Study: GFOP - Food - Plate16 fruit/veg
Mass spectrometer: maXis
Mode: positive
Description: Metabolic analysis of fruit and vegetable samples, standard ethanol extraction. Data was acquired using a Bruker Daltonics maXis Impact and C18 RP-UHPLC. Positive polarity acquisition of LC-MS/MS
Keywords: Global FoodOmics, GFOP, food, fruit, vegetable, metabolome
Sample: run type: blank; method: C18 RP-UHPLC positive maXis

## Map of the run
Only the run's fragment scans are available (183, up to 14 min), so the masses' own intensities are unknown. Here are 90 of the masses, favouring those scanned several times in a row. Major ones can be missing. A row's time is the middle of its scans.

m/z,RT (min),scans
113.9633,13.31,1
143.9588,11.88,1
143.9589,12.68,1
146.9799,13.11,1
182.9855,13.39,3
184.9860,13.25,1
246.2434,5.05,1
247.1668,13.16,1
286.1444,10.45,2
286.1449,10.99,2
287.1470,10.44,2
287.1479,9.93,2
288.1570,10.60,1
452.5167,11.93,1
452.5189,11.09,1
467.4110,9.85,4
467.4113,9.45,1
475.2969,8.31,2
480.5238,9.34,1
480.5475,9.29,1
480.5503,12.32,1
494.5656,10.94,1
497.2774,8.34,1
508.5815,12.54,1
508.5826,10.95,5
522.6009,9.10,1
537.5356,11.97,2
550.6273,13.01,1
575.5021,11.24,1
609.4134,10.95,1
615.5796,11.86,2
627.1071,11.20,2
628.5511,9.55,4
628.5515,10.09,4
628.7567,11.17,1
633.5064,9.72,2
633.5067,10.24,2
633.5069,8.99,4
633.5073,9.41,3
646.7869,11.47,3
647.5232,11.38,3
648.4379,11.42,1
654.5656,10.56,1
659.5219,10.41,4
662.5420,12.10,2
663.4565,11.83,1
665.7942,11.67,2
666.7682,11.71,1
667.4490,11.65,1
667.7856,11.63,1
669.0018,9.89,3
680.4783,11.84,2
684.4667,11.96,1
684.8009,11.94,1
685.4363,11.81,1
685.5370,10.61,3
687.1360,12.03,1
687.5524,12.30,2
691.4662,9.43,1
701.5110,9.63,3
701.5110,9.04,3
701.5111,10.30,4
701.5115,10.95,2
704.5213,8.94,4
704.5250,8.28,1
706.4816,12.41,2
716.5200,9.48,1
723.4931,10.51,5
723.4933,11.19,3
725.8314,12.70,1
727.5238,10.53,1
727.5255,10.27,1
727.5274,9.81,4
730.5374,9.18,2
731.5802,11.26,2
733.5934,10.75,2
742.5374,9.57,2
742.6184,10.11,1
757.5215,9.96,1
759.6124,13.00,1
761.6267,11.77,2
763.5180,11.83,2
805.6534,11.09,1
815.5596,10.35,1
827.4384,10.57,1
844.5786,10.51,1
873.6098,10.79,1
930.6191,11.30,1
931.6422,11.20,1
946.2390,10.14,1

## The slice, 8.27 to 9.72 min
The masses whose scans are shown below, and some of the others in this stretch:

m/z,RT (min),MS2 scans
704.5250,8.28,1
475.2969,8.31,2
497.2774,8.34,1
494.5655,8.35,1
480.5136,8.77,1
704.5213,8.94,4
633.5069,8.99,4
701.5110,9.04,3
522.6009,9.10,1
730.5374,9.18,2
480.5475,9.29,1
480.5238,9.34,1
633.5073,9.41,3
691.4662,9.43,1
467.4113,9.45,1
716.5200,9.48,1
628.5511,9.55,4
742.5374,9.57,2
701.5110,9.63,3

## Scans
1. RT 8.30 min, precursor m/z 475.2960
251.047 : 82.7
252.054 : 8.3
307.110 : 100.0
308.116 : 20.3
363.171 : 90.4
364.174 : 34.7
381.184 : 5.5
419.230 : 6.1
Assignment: Likely formula C28H43O4P ([M+H]+, ion C28H44O4P+). Class: Organic phosphoric acids and derivatives.

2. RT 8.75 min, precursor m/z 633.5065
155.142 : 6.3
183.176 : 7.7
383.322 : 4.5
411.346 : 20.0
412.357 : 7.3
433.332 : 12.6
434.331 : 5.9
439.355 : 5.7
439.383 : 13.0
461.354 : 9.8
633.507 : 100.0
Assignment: Tentative composition C37H70NaO6+. A better scan would help confirm this.

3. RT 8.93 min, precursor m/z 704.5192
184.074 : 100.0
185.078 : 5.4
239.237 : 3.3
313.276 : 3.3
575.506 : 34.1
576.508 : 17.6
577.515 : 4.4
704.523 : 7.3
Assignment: Peaks explained: 575.506 C37H67O4+, 184.074 C5H15NO4P+. Level 3: PC 30:1 | C38H74NO8P | [M+H]+.

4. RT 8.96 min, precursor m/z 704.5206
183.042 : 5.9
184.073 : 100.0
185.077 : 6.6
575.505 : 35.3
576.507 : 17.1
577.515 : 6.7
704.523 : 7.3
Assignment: [M+H]+ of PC 30:1, C38H74NO8P (rule-based lipid annotation). Only the total of carbons and double bonds is known.

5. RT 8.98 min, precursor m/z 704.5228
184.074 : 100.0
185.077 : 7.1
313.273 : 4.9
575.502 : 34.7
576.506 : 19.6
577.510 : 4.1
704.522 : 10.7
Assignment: Assigned ions: 575.502 C37H67O4+, 313.273 C19H37O3+, 184.074 C5H15NO4P+. Level 3: PC 30:1 | C38H74NO8P | [M+H]+.

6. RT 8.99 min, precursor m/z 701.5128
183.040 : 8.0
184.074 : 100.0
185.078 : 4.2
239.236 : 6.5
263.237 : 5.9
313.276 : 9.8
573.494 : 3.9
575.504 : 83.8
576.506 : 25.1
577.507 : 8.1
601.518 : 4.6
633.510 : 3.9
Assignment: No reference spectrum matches. Ranked ion formulas (unconfirmed): C38H73N2O7S+, score 0.12.

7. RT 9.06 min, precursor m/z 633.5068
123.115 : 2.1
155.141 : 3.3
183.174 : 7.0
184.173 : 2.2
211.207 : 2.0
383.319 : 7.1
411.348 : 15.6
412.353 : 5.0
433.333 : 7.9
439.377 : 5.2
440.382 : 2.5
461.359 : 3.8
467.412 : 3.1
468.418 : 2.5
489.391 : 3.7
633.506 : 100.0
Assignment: Likely formula C37H70O6 ([M+Na]+, ion C37H70NaO6+). Class: Glycerolipids.

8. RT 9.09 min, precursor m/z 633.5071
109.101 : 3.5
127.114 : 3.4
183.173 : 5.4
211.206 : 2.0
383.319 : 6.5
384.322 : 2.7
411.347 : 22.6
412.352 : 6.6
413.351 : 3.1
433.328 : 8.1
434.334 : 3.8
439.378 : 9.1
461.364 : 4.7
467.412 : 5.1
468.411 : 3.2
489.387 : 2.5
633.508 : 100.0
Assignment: Assigned product ions: 439.378 C27H51O4+, 433.328 C25H46NaO4+, 411.347 C25H47O4+. Likely formula C37H70O6 ([M+Na]+, ion C37H70NaO6+). Class: Glycerolipids.

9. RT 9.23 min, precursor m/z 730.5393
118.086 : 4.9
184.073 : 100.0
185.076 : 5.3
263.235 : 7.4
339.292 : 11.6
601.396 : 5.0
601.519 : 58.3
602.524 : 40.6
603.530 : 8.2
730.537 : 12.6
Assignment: Assigned ions: 602.524 C35H73NO4P+, 601.519 C39H69O4+, 263.235 C18H31O+, 184.073 C5H15NO4P+. Fragments are those of a phosphatidylcholine. Mass fits PC 32:2, C40H76NO8P, as [M+H]+.

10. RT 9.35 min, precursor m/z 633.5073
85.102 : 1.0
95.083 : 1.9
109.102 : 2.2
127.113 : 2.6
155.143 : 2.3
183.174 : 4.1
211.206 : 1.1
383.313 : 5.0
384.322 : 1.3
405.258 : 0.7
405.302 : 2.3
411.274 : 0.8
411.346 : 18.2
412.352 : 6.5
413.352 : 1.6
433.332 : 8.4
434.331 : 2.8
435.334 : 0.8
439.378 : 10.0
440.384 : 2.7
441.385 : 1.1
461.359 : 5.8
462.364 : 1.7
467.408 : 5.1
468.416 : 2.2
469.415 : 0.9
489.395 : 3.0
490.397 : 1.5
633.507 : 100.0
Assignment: Fragment formulas: 461.359 C27H50NaO4+, 439.378 C27H51O4+, 211.206 C14H27O+, 183.174 C12H23O+, 155.143 C10H19O+, 109.102 C8H13+. Likely formula C37H70O6 ([M+Na]+, ion C37H70NaO6+).

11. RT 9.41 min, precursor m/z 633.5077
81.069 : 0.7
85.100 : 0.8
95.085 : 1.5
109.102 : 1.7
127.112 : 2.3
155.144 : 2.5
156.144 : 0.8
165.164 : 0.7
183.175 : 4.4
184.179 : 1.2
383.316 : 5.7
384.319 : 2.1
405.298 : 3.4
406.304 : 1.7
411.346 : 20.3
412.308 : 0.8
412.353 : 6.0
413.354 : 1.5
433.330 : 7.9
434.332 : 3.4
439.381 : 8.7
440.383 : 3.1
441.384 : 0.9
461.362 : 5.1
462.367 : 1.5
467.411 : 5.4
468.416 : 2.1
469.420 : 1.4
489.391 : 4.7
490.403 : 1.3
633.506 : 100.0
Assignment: Likely formula C37H70O6 ([M+Na]+, ion C37H70NaO6+). Class: Glycerolipids.

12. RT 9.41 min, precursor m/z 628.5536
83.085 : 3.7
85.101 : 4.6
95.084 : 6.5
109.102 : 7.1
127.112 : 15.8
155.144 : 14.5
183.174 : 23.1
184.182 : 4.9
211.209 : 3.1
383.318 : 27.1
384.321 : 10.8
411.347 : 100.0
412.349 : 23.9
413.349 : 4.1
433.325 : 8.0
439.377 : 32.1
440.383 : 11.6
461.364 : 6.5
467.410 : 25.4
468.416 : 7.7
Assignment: [M+NH4]+ of TG 34:0, C37H70O6 (rule-based lipid annotation).

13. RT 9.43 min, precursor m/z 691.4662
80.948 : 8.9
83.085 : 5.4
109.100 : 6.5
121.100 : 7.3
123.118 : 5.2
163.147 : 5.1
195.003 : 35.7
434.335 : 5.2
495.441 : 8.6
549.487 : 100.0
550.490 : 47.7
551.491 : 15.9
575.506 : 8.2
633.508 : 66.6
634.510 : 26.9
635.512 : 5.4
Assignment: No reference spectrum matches. No formula scored well. Low-mass fragments fit 163.147 C12H19+, 121.100 C9H13+, 83.085 C6H11+.

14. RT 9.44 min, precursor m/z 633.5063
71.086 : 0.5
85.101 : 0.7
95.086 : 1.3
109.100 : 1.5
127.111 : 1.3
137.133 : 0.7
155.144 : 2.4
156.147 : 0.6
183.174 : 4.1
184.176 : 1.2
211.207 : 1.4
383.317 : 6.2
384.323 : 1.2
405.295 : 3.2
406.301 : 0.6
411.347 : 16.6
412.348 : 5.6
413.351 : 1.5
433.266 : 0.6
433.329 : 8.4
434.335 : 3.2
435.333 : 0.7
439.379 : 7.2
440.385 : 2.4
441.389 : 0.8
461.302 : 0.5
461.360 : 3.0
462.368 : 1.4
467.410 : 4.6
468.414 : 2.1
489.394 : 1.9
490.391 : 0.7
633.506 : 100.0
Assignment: Likely formula C37H70O6 ([M+Na]+, ion C37H70NaO6+).

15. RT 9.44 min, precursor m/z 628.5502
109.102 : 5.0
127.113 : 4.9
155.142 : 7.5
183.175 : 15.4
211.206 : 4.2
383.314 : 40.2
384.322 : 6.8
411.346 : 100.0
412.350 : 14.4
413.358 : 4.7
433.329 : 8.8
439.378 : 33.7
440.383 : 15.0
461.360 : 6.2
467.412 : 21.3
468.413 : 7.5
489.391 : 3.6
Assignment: Lipid: TG 34:0 (C37H70O6, [M+NH4]+).

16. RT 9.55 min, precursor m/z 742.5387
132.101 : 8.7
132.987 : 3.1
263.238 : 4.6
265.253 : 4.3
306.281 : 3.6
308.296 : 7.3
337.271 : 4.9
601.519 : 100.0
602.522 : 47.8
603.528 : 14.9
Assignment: [M+H]+ of PE 36:3, C41H76NO8P (rule-based lipid annotation).

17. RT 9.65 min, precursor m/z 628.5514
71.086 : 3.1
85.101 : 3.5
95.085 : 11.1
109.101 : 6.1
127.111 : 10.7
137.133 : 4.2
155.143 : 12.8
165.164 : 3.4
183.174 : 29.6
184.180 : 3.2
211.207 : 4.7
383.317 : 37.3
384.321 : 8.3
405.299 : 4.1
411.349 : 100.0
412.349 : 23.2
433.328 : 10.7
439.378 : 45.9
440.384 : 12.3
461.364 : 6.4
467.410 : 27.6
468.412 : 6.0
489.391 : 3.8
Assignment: Assigned ions: 439.378 C27H51O4+, 411.349 C25H47O4+, 383.317 C23H43O4+. Lipid: TG 34:0 (C37H70O6, [M+NH4]+).

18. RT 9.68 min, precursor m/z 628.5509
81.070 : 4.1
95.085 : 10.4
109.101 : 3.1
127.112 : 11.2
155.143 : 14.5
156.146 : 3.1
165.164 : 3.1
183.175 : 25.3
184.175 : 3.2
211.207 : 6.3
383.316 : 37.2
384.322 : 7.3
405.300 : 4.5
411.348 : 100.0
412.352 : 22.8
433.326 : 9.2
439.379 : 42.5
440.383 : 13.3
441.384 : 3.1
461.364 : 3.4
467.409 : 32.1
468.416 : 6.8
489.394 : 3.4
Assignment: Assigned ions: 439.379 C27H51O4+, 411.348 C25H47O4+. Level 3: TG 34:0 | C37H70O6 | [M+NH4]+.

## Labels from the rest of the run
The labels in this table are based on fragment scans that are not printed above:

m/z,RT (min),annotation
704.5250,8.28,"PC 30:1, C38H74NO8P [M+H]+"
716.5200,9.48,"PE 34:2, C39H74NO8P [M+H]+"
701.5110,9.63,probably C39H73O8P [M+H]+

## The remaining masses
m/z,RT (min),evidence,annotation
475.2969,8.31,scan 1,probably C28H43O4P [M+H]+
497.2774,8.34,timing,probably [M+Na]+ of the molecule that gives 475.2969 (C28H43O4P)
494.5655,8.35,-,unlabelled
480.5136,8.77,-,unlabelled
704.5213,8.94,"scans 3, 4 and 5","PC 30:1, C38H74NO8P [M+H]+"
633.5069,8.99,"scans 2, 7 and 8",probably C37H70O6 [M+Na]+
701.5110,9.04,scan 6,unlabelled
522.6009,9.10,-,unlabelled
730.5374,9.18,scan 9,"PC 32:2, C40H76NO8P [M+H]+"
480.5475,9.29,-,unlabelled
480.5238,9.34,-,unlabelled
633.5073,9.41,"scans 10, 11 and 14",probably C37H70O6 [M+Na]+
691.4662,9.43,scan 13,unlabelled
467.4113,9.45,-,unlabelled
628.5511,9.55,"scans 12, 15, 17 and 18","TG 34:0, C37H70O6 [M+NH4]+"
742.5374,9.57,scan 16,"PE 36:3, C41H76NO8P [M+H]+"

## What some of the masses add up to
- At 8.31 min, 2 masses probably come from one molecule, C28H43O4P: 475.2969 [M+H]+ and 497.2774 [M+Na]+.